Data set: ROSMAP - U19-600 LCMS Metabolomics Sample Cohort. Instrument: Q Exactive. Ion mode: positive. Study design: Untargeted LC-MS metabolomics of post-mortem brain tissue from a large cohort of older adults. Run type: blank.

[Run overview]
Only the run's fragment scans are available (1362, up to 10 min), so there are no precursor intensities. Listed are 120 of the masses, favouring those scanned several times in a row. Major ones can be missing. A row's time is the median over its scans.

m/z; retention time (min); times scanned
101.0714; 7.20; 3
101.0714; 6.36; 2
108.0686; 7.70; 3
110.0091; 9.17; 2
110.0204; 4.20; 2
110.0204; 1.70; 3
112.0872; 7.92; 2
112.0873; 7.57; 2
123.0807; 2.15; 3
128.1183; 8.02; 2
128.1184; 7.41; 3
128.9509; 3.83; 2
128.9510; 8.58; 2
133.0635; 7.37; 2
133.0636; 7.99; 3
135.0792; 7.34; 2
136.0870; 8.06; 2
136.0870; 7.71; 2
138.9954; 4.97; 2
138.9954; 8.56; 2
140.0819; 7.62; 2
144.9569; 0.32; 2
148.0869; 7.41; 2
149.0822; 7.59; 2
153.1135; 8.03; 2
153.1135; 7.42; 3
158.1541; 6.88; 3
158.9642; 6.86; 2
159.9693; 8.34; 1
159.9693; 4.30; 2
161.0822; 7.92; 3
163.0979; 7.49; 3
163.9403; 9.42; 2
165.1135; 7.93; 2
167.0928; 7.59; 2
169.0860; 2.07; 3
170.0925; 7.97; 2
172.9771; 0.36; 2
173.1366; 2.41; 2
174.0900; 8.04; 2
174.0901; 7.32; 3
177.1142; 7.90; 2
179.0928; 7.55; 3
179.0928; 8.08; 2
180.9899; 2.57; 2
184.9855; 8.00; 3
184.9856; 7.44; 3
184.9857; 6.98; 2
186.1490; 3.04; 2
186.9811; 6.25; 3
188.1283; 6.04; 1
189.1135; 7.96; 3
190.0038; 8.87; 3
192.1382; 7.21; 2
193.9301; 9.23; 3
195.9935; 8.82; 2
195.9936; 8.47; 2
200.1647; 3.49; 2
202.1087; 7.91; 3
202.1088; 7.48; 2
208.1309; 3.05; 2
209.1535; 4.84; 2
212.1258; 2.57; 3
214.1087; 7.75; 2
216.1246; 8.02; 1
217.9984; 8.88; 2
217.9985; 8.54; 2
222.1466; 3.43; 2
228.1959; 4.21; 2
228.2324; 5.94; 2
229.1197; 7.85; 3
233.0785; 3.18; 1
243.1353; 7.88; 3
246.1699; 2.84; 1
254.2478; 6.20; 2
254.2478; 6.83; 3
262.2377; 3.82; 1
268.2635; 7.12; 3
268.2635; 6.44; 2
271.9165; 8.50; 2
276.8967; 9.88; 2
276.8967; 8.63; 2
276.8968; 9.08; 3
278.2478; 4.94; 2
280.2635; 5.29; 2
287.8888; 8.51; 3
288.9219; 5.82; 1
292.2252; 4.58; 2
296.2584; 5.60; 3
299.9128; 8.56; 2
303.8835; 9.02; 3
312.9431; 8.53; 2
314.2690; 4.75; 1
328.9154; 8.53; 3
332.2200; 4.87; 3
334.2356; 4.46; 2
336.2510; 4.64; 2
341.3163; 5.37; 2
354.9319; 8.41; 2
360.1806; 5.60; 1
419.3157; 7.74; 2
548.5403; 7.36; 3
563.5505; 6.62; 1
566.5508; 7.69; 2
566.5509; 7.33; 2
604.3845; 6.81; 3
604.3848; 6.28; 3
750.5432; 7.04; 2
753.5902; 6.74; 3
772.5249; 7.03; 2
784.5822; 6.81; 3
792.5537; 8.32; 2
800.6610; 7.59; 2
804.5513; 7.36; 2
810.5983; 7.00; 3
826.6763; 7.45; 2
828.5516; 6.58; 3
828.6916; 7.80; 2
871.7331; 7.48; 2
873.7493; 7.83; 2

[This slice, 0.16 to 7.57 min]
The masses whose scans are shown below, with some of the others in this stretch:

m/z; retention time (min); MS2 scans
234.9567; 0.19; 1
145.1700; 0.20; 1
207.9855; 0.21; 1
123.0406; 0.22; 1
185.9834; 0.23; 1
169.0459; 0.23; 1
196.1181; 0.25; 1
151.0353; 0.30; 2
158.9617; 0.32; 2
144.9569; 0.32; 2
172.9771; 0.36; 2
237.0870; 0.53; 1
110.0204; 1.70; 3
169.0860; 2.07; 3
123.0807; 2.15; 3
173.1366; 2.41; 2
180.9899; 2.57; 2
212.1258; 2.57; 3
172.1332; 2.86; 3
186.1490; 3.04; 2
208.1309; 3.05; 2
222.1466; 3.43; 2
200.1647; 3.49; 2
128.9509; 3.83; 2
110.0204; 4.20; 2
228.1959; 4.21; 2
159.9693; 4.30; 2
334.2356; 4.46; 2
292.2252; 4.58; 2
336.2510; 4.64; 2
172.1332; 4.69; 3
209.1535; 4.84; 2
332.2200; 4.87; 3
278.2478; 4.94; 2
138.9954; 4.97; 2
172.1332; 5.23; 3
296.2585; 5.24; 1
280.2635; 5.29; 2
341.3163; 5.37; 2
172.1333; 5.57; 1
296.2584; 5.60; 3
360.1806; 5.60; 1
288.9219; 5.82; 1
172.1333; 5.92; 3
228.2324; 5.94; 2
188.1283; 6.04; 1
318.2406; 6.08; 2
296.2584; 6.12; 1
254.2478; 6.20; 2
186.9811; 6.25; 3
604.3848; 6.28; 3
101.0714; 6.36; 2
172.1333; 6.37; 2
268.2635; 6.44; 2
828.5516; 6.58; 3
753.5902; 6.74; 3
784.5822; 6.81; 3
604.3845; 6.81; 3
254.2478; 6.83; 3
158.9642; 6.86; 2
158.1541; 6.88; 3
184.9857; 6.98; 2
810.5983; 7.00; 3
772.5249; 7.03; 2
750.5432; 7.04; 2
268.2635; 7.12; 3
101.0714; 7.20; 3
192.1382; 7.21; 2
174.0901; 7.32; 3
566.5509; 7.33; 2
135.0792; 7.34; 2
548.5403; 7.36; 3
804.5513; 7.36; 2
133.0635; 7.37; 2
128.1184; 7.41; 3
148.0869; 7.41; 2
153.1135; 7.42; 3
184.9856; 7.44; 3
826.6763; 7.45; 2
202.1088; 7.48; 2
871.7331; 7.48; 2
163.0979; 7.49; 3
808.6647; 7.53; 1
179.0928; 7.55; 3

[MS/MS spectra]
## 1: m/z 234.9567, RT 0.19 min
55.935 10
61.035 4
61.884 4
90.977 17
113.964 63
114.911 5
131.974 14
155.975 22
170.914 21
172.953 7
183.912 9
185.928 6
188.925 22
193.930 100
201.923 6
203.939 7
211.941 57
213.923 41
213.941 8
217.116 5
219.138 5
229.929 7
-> Likely inorganic or metal-containing ion. (p = 0.80)

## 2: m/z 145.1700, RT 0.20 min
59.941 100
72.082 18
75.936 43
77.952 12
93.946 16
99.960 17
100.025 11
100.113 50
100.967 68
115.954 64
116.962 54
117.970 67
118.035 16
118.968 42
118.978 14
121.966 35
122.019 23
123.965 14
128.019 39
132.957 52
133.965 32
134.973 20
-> Ion formula C8H21N2+; adduct and structure open. A better scan would help confirm this. Much of the strong signal is not assigned to this ion.

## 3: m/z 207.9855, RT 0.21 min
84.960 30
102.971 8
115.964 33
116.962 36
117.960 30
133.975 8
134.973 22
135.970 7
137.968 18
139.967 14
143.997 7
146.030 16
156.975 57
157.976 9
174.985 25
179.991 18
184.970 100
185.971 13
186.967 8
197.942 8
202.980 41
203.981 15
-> Likely inorganic or metal-containing ion. (p = 0.65)

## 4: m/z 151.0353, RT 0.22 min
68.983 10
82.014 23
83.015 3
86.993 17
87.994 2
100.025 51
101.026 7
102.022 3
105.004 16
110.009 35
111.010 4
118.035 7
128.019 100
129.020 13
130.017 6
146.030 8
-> Likely magnesium adduct ion: MgC5H7N2O2+. (p = 0.79)

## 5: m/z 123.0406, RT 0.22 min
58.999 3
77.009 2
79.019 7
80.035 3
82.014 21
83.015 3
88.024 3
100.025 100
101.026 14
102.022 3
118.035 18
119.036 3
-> Likely magnesium adduct ion: MgC4H7N2O+. (p = 0.89)

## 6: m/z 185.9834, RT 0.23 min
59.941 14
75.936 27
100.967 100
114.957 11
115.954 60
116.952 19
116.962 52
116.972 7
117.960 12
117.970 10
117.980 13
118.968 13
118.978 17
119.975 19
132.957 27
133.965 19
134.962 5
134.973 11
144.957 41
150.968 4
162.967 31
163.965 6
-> Likely inorganic or metal-containing ion. (p = 0.80)

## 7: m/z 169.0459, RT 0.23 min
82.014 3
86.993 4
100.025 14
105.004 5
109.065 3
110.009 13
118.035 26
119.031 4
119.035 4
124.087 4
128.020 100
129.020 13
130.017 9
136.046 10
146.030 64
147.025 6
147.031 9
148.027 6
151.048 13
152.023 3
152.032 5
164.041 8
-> Likely magnesium adduct ion: MgC5H9N2O3+. A better scan would help confirm this. (p = 0.91)

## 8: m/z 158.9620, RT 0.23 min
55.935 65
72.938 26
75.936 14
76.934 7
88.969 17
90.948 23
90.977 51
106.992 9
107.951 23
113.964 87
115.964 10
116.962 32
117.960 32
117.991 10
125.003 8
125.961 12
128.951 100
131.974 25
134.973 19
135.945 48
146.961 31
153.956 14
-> Likely salt cluster ion. (p = 0.80)

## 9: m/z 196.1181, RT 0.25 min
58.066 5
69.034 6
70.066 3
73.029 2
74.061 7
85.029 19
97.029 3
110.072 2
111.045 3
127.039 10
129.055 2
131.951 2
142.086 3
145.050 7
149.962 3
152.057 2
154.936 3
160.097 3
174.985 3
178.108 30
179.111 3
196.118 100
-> C7H18NO5+; most likely C7H17NO5 as [M+H]+. No structure assigned. (p = 0.91).
Peak assignments: m/z 58.066 C3H8N+ | m/z 69.034 C4H5O+ | m/z 70.066 C4H8N+ | m/z 73.029 C3H5O2+ | m/z 74.061 C3H8NO+ | m/z 85.029 C4H5O2+ | m/z 97.029 C5H5O2+ | m/z 111.045 C6H7O2+ | m/z 129.055 C6H9O3+ | m/z 142.086 C7H12NO2+ (loss of 3 H2O) | m/z 160.097 C7H14NO3+ (loss of 2 H2O) | m/z 178.108 C7H16NO4+ (loss of H2O) | m/z 196.118 C7H18NO5+ (precursor)
Chance of each structure for C7H17NO5 [M+H]+: meglumine, CNCC(O)C(O)C(O)C(O)CO, p=25% | not listed, p=75%

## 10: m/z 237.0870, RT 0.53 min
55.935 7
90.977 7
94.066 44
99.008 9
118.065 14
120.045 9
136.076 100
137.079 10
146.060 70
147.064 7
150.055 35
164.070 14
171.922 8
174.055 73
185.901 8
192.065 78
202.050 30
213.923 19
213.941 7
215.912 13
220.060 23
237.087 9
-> C11H12N2O4, [M+H]+: Formylkynurenine or an isomer (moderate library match). c1ccc(C(=O)CC(N)C(=O)O)c(NC=O)c1. Compound class: Organic oxygen compounds / Organooxygen compounds.
Peak assignments: m/z 94.066 C6H8N+ | m/z 99.008 C4H3O3+ | m/z 118.065 C8H8N+ | m/z 120.045 C7H6NO+ | m/z 136.076 C8H10NO+ | m/z 146.060 C9H8NO+ (loss of C2H5NO3) | m/z 150.055 C8H8NO2+ (loss of C3H5NO2) | m/z 164.070 C9H10NO2+ (loss of C2H3NO2) | m/z 174.055 C10H8NO2+ (loss of CH5NO2) | m/z 192.065 C10H10NO3+ (loss of CH3NO) | m/z 202.050 C11H8NO3+ (loss of H2O + NH3) | m/z 220.060 C11H10NO4+ (loss of NH3) | m/z 237.087 C11H13N2O4+ (precursor)

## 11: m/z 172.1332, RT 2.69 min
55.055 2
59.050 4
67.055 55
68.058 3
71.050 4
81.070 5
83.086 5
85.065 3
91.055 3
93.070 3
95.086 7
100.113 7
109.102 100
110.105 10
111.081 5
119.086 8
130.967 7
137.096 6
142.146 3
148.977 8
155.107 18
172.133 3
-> C9H18NO2+; most likely C9H14O2 as [M+NH4]+. No structure assigned. (p = 0.95).
Peak assignments: m/z 67.055 C5H7+ | m/z 81.070 C6H9+ (loss of C3H9NO2) | m/z 83.086 C6H11+ (loss of C3H7NO2) | m/z 95.086 C7H11+ (loss of C2H7NO2) | m/z 109.102 C8H13+ (loss of CH5NO2) | m/z 111.081 C7H11O+ (loss of C2H7NO) | m/z 119.086 C9H11+ (loss of 2 H2O + NH3) | m/z 137.096 C9H13O+ (loss of H2O + NH3) | m/z 155.107 C9H15O2+ (loss of NH3) | m/z 172.133 C9H18NO2+ (precursor)

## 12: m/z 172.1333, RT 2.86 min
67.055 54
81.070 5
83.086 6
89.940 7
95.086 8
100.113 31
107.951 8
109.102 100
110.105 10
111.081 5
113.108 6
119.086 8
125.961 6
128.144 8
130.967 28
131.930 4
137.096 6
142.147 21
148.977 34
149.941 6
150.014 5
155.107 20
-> Ion formula C9H18NO2+; adduct and structure open. (p = 1.00).
Peak assignments: m/z 67.055 C5H7+ | m/z 81.070 C6H9+ (loss of C3H9NO2) | m/z 83.086 C6H11+ (loss of C3H7NO2) | m/z 95.086 C7H11+ (loss of C2H7NO2) | m/z 109.102 C8H13+ (loss of CH5NO2) | m/z 111.081 C7H11O+ (loss of C2H7NO) | m/z 119.086 C9H11+ (loss of 2 H2O + NH3) | m/z 137.096 C9H13O+ (loss of H2O + NH3) | m/z 155.107 C9H15O2+ (loss of NH3)

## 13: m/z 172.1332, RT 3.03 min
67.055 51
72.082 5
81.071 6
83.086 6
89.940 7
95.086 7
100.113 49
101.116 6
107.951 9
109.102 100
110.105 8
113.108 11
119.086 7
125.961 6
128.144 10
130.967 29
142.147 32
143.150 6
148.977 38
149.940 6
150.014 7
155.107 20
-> Ion formula C9H18NO2+; adduct and structure open. (p = 1.00).
Peak assignments: m/z 67.055 C5H7+ | m/z 81.071 C6H9+ (loss of C3H9NO2) | m/z 83.086 C6H11+ (loss of C3H7NO2) | m/z 95.086 C7H11+ (loss of C2H7NO2) | m/z 109.102 C8H13+ (loss of CH5NO2) | m/z 119.086 C9H11+ (loss of 2 H2O + NH3) | m/z 155.107 C9H15O2+ (loss of NH3)

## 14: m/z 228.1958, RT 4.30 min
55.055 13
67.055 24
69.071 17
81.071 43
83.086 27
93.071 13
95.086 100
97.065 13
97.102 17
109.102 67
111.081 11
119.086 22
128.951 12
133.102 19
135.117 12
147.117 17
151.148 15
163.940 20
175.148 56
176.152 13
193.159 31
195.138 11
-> Ion formula C13H26NO2+; adduct and structure open. (p = 1.00). Class: Fatty Acyls.
Peak assignments: m/z 55.055 C4H7+ | m/z 67.055 C5H7+ | m/z 69.071 C5H9+ | m/z 81.071 C6H9+ | m/z 83.086 C6H11+ | m/z 93.071 C7H9+ | m/z 95.086 C7H11+ | m/z 97.065 C6H9O+ | m/z 97.102 C7H13+ | m/z 109.102 C8H13+ | m/z 111.081 C7H11O+ | m/z 119.086 C9H11+ | m/z 133.102 C10H13+ | m/z 135.117 C10H15+ | m/z 147.117 C11H15+ | m/z 151.148 C11H19+ (loss of C2H7NO2) | m/z 175.148 C13H19+ (loss of 2 H2O + NH3) | m/z 193.159 C13H21O+ (loss of H2O + NH3)

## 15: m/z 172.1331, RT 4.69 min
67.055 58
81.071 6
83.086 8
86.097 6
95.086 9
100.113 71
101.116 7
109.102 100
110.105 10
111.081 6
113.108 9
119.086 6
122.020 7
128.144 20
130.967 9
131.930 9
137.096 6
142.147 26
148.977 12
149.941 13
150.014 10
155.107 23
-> Ion formula C9H18NO2+; adduct and structure open. (p = 1.00).
Peak assignments: m/z 67.055 C5H7+ | m/z 81.071 C6H9+ (loss of C3H9NO2) | m/z 83.086 C6H11+ (loss of C3H7NO2) | m/z 95.086 C7H11+ (loss of C2H7NO2) | m/z 109.102 C8H13+ (loss of CH5NO2) | m/z 111.081 C7H11O+ (loss of C2H7NO) | m/z 119.086 C9H11+ (loss of 2 H2O + NH3) | m/z 137.096 C9H13O+ (loss of H2O + NH3) | m/z 155.107 C9H15O2+ (loss of NH3)

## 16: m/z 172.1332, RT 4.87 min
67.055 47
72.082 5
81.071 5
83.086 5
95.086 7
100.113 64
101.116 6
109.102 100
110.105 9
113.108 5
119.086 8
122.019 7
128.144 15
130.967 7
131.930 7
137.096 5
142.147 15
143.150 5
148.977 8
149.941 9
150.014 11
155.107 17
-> Ion formula C9H18NO2+; adduct and structure open. (p = 1.00).
Peak assignments: m/z 67.055 C5H7+ | m/z 81.071 C6H9+ (loss of C3H9NO2) | m/z 83.086 C6H11+ (loss of C3H7NO2) | m/z 95.086 C7H11+ (loss of C2H7NO2) | m/z 109.102 C8H13+ (loss of CH5NO2) | m/z 119.086 C9H11+ (loss of 2 H2O + NH3) | m/z 137.096 C9H13O+ (loss of H2O + NH3) | m/z 155.107 C9H15O2+ (loss of NH3)

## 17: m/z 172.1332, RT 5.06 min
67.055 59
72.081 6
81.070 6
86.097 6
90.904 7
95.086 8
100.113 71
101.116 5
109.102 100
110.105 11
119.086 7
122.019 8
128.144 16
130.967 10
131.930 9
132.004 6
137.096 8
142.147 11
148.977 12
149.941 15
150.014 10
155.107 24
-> Ion formula C9H18NO2+; adduct and structure open. (p = 1.00).
Peak assignments: m/z 67.055 C5H7+ | m/z 81.070 C6H9+ (loss of C3H9NO2) | m/z 95.086 C7H11+ (loss of C2H7NO2) | m/z 109.102 C8H13+ (loss of CH5NO2) | m/z 119.086 C9H11+ (loss of 2 H2O + NH3) | m/z 137.096 C9H13O+ (loss of H2O + NH3) | m/z 155.107 C9H15O2+ (loss of NH3)

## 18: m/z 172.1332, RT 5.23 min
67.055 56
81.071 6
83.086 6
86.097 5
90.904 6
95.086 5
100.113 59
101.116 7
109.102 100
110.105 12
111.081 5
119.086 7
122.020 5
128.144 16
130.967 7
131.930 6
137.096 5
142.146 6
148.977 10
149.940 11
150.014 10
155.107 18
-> Ion formula C9H18NO2+; adduct and structure open. (p = 1.00).
Peak assignments: m/z 67.055 C5H7+ | m/z 81.071 C6H9+ (loss of C3H9NO2) | m/z 83.086 C6H11+ (loss of C3H7NO2) | m/z 95.086 C7H11+ (loss of C2H7NO2) | m/z 109.102 C8H13+ (loss of CH5NO2) | m/z 111.081 C7H11O+ (loss of C2H7NO) | m/z 119.086 C9H11+ (loss of 2 H2O + NH3) | m/z 137.096 C9H13O+ (loss of H2O + NH3) | m/z 155.107 C9H15O2+ (loss of NH3)

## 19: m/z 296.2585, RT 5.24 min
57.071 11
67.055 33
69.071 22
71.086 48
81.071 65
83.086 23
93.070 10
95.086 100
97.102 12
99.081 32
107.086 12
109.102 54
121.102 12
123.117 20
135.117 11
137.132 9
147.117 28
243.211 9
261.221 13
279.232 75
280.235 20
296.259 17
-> Ion formula C18H34NO2+; adduct and structure open. (p = 0.99).
Peak assignments: m/z 57.071 C4H9+ | m/z 67.055 C5H7+ | m/z 69.071 C5H9+ | m/z 71.086 C5H11+ | m/z 81.071 C6H9+ | m/z 83.086 C6H11+ | m/z 93.070 C7H9+ | m/z 95.086 C7H11+ | m/z 97.102 C7H13+ | m/z 99.081 C6H11O+ | m/z 107.086 C8H11+ | m/z 109.102 C8H13+ | m/z 121.102 C9H13+ | m/z 123.117 C9H15+ | m/z 135.117 C10H15+ | m/z 137.132 C10H17+ | m/z 147.117 C11H15+ | m/z 243.211 C18H27+ (loss of 2 H2O + NH3) | m/z 279.232 C18H31O2+ (loss of NH3) | m/z 296.259 C18H34NO2+ (precursor)

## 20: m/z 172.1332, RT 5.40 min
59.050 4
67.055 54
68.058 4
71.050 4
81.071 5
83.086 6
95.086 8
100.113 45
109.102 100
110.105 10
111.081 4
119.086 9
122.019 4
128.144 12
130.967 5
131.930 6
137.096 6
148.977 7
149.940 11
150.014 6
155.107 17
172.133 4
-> Ion formula C9H18NO2+; adduct and structure open. (p = 1.00).
Peak assignments: m/z 59.050 C3H7O+ | m/z 67.055 C5H7+ | m/z 71.050 C4H7O+ | m/z 81.071 C6H9+ (loss of C3H9NO2) | m/z 83.086 C6H11+ (loss of C3H7NO2) | m/z 95.086 C7H11+ (loss of C2H7NO2) | m/z 109.102 C8H13+ (loss of CH5NO2) | m/z 119.086 C9H11+ (loss of 2 H2O + NH3) | m/z 137.096 C9H13O+ (loss of H2O + NH3) | m/z 155.107 C9H15O2+ (loss of NH3) | m/z 172.133 C9H18NO2+ (precursor)

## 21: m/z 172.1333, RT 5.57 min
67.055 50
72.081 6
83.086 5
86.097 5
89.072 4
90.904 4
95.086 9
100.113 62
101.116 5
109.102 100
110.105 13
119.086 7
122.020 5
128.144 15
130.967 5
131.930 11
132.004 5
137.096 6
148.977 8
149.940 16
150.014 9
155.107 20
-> Ion formula C9H18NO2+; adduct and structure open. (p = 1.00).
Peak assignments: m/z 67.055 C5H7+ | m/z 83.086 C6H11+ (loss of C3H7NO2) | m/z 95.086 C7H11+ (loss of C2H7NO2) | m/z 109.102 C8H13+ (loss of CH5NO2) | m/z 119.086 C9H11+ (loss of 2 H2O + NH3) | m/z 137.096 C9H13O+ (loss of H2O + NH3) | m/z 155.107 C9H15O2+ (loss of NH3)

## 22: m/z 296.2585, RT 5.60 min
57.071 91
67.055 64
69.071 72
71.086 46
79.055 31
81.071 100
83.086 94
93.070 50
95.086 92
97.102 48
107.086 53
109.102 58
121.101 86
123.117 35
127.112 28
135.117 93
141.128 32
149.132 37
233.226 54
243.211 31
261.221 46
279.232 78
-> Ion formula C18H34NO2+; adduct and structure open. (p = 0.98).
Peak assignments: m/z 57.071 C4H9+ | m/z 67.055 C5H7+ | m/z 69.071 C5H9+ | m/z 71.086 C5H11+ | m/z 79.055 C6H7+ | m/z 81.071 C6H9+ | m/z 83.086 C6H11+ | m/z 93.070 C7H9+ | m/z 95.086 C7H11+ | m/z 97.102 C7H13+ | m/z 107.086 C8H11+ | m/z 109.102 C8H13+ | m/z 121.101 C9H13+ | m/z 123.117 C9H15+ | m/z 127.112 C8H15O+ | m/z 135.117 C10H15+ | m/z 141.128 C9H17O+ | m/z 149.132 C11H17+ | m/z 233.226 C17H29+ (loss of CH5NO2) | m/z 243.211 C18H27+ (loss of 2 H2O + NH3) | m/z 261.221 C18H29O+ (loss of H2O + NH3) | m/z 279.232 C18H31O2+ (loss of NH3)

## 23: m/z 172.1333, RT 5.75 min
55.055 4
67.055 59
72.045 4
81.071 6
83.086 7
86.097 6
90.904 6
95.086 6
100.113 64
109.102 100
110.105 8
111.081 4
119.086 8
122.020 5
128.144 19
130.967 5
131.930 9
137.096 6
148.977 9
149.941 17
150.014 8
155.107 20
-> Ion formula C9H18NO2+; adduct and structure open. (p = 1.00).
Peak assignments: m/z 55.055 C4H7+ | m/z 67.055 C5H7+ | m/z 81.071 C6H9+ (loss of C3H9NO2) | m/z 83.086 C6H11+ (loss of C3H7NO2) | m/z 95.086 C7H11+ (loss of C2H7NO2) | m/z 109.102 C8H13+ (loss of CH5NO2) | m/z 111.081 C7H11O+ (loss of C2H7NO) | m/z 119.086 C9H11+ (loss of 2 H2O + NH3) | m/z 137.096 C9H13O+ (loss of H2O + NH3) | m/z 155.107 C9H15O2+ (loss of NH3)

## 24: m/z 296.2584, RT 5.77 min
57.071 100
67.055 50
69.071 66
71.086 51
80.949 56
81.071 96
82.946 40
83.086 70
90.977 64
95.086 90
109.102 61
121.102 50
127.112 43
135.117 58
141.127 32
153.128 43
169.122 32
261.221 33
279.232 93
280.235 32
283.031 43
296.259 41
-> Ion formula C18H34NO2+; adduct and structure open. (p = 1.00).
Peak assignments: m/z 57.071 C4H9+ | m/z 67.055 C5H7+ | m/z 69.071 C5H9+ | m/z 71.086 C5H11+ | m/z 81.071 C6H9+ | m/z 83.086 C6H11+ | m/z 95.086 C7H11+ | m/z 109.102 C8H13+ | m/z 121.102 C9H13+ | m/z 127.112 C8H15O+ | m/z 135.117 C10H15+ | m/z 141.127 C9H17O+ | m/z 153.128 C10H17O+ | m/z 169.122 C10H17O2+ | m/z 261.221 C18H29O+ (loss of H2O + NH3) | m/z 279.232 C18H31O2+ (loss of NH3) | m/z 296.259 C18H34NO2+ (precursor)

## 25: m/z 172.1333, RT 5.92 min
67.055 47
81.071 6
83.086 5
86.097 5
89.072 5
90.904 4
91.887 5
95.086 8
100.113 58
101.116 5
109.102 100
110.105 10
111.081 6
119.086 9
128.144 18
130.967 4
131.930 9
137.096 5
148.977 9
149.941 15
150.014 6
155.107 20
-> Ion formula C9H18NO2+; adduct and structure open. (p = 1.00).
Peak assignments: m/z 67.055 C5H7+ | m/z 81.071 C6H9+ (loss of C3H9NO2) | m/z 83.086 C6H11+ (loss of C3H7NO2) | m/z 95.086 C7H11+ (loss of C2H7NO2) | m/z 109.102 C8H13+ (loss of CH5NO2) | m/z 111.081 C7H11O+ (loss of C2H7NO) | m/z 119.086 C9H11+ (loss of 2 H2O + NH3) | m/z 137.096 C9H13O+ (loss of H2O + NH3) | m/z 155.107 C9H15O2+ (loss of NH3)

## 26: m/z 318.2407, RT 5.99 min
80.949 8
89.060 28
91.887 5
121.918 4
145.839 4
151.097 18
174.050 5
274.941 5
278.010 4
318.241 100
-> Ion formula C18H33NNaO2+; adduct and structure open. This ion alone may not settle the call. (p = 0.98)

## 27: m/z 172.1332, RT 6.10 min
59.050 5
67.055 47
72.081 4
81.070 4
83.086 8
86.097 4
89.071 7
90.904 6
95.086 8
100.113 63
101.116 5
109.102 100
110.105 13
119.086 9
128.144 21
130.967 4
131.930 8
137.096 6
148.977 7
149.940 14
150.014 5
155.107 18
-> Ion formula C9H18NO2+; adduct and structure open. (p = 1.00).
Peak assignments: m/z 59.050 C3H7O+ | m/z 67.055 C5H7+ | m/z 83.086 C6H11+ (loss of C3H7NO2) | m/z 95.086 C7H11+ (loss of C2H7NO2) | m/z 109.102 C8H13+ (loss of CH5NO2) | m/z 119.086 C9H11+ (loss of 2 H2O + NH3) | m/z 137.096 C9H13O+ (loss of H2O + NH3) | m/z 155.107 C9H15O2+ (loss of NH3)

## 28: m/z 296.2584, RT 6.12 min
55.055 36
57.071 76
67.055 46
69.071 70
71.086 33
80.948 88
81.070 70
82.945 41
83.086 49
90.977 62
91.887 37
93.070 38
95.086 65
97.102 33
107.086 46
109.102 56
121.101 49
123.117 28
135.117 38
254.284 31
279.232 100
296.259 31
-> Ion formula C18H34NO2+; adduct and structure open. (p = 1.00).
Peak assignments: m/z 55.055 C4H7+ | m/z 57.071 C4H9+ | m/z 67.055 C5H7+ | m/z 69.071 C5H9+ | m/z 71.086 C5H11+ | m/z 81.070 C6H9+ | m/z 83.086 C6H11+ | m/z 93.070 C7H9+ | m/z 95.086 C7H11+ | m/z 97.102 C7H13+ | m/z 107.086 C8H11+ | m/z 109.102 C8H13+ | m/z 121.101 C9H13+ | m/z 123.117 C9H15+ | m/z 135.117 C10H15+ | m/z 279.232 C18H31O2+ (loss of NH3) | m/z 296.259 C18H34NO2+ (precursor)

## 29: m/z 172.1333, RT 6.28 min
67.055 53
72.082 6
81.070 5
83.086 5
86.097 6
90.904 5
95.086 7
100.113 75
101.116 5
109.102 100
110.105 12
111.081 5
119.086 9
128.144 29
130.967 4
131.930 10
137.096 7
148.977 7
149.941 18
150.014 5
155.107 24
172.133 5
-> Ion formula C9H18NO2+; adduct and structure open. (p = 1.00).
Peak assignments: m/z 67.055 C5H7+ | m/z 81.070 C6H9+ (loss of C3H9NO2) | m/z 83.086 C6H11+ (loss of C3H7NO2) | m/z 95.086 C7H11+ (loss of C2H7NO2) | m/z 109.102 C8H13+ (loss of CH5NO2) | m/z 111.081 C7H11O+ (loss of C2H7NO) | m/z 119.086 C9H11+ (loss of 2 H2O + NH3) | m/z 137.096 C9H13O+ (loss of H2O + NH3) | m/z 155.107 C9H15O2+ (loss of NH3) | m/z 172.133 C9H18NO2+ (precursor)

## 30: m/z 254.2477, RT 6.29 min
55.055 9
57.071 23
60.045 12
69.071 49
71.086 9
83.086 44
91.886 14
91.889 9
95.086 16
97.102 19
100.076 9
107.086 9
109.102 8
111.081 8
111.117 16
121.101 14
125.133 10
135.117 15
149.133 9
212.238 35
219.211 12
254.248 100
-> Ion formula C16H32NO+; adduct and structure open. (p = 1.00).
Peak assignments: m/z 55.055 C4H7+ | m/z 57.071 C4H9+ | m/z 60.045 C2H6NO+ | m/z 69.071 C5H9+ | m/z 71.086 C5H11+ | m/z 83.086 C6H11+ | m/z 95.086 C7H11+ | m/z 97.102 C7H13+ | m/z 100.076 C5H10NO+ | m/z 107.086 C8H11+ | m/z 109.102 C8H13+ | m/z 111.081 C7H11O+ | m/z 111.117 C8H15+ | m/z 121.101 C9H13+ | m/z 125.133 C9H17+ | m/z 135.117 C10H15+ | m/z 212.238 C14H30N+ (loss of C2H2O) | m/z 219.211 C16H27+ (loss of H2O + NH3) | m/z 254.248 C16H32NO+ (precursor)

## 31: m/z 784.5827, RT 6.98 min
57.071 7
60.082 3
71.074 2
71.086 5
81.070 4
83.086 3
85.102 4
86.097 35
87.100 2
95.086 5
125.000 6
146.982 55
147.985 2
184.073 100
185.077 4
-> Ion formula C42H84NNaO8P+; adduct and structure open. (p = 0.95).
Peak assignments: m/z 57.071 C4H9+ | m/z 71.086 C5H11+ | m/z 86.097 C5H12N+ | m/z 95.086 C7H11+ | m/z 146.982 C2H5NaO4P+

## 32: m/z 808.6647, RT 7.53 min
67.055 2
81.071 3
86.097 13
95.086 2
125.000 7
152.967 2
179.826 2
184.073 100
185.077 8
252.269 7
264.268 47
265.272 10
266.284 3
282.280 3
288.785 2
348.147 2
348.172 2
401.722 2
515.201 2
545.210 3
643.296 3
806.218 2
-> The fragments point to hexosylceramide: HexCer 18:1;O2/24:2, C48H89NO8, [M+H]+.
Peak assignments: m/z 252.269 C17H34N+ | m/z 264.268 C18H34N+

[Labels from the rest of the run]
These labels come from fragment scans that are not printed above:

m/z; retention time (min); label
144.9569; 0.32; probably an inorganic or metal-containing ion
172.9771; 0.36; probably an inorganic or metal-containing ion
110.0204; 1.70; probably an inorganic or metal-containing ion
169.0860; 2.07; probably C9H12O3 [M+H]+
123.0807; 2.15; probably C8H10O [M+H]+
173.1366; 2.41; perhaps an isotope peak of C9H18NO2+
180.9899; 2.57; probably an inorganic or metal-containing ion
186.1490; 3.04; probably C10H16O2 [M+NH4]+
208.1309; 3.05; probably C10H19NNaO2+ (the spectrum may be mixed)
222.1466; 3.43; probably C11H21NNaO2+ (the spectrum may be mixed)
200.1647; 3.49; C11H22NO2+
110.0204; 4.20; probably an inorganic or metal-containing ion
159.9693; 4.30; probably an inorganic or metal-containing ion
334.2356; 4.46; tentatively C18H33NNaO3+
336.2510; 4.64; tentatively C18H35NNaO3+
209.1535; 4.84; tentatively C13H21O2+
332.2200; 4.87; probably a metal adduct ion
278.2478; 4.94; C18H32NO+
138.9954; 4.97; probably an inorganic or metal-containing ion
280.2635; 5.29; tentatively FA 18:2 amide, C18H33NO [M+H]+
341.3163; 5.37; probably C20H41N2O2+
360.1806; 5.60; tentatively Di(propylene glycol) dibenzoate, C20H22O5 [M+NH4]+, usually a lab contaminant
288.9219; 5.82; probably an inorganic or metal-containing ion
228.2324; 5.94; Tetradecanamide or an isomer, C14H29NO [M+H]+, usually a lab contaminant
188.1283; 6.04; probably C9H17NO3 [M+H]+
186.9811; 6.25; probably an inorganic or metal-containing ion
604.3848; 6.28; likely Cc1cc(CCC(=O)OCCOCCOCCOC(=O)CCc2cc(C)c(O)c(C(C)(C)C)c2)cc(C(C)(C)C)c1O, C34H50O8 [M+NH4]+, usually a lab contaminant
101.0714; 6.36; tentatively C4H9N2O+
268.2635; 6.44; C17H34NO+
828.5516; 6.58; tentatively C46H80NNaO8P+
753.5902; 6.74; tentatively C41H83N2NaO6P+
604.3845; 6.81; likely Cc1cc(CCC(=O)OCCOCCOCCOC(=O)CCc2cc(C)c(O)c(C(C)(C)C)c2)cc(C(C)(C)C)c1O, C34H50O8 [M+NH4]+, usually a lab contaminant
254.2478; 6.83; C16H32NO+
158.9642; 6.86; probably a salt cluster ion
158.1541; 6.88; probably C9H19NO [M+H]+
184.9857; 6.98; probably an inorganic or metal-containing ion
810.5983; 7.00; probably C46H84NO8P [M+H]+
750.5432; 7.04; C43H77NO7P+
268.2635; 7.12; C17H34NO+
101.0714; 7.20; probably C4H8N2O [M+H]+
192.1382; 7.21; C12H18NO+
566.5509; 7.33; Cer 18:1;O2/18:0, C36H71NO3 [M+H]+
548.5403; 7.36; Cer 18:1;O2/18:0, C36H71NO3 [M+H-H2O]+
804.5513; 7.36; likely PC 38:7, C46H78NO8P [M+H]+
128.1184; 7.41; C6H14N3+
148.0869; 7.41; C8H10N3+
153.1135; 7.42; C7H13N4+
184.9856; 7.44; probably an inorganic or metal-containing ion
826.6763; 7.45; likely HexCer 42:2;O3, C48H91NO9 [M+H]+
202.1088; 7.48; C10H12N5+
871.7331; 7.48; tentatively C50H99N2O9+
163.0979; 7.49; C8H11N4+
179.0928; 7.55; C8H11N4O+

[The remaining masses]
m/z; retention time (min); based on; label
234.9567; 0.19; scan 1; probably an inorganic or metal-containing ion
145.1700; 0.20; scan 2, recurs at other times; probably C8H21N2+ (the spectrum may be mixed) (perhaps background, or a peak's tail)
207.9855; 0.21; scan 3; probably an inorganic or metal-containing ion
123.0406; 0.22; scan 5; probably a magnesium adduct ion
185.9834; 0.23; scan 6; probably an inorganic or metal-containing ion
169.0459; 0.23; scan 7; probably a magnesium adduct ion
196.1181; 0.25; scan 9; probably C7H17NO5 [M+H]+
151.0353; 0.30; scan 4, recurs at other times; probably a magnesium adduct ion (perhaps background, or a peak's tail)
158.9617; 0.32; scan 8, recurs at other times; probably a salt cluster ion (perhaps background, or a peak's tail)
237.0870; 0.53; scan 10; tentatively Formylkynurenine or an isomer, C11H12N2O4 [M+H]+
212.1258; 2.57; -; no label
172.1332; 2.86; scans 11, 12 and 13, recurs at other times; probably C9H14O2 [M+NH4]+ (perhaps background, or a peak's tail)
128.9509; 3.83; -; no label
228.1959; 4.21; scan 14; C13H26NO2+
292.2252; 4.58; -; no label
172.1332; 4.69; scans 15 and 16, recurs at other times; C9H18NO2+ (perhaps background, or a peak's tail)
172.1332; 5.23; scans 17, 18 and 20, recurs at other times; C9H18NO2+ (perhaps background, or a peak's tail)
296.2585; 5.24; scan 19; C18H34NO2+
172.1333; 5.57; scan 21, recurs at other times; C9H18NO2+ (perhaps background, or a peak's tail)
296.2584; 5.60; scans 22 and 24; C18H34NO2+
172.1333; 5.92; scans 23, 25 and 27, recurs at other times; C9H18NO2+ (perhaps background, or a peak's tail)
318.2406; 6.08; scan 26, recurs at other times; probably C18H33NNaO2+ (perhaps background, or a peak's tail)
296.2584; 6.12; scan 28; C18H34NO2+
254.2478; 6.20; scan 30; C16H32NO+
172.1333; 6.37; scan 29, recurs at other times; C9H18NO2+ (perhaps background, or a peak's tail)
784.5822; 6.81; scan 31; C42H84NNaO8P+
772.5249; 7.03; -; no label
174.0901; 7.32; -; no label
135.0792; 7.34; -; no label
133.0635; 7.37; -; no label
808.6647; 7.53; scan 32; HexCer 18:1;O2/24:2, C48H89NO8 [M+H]+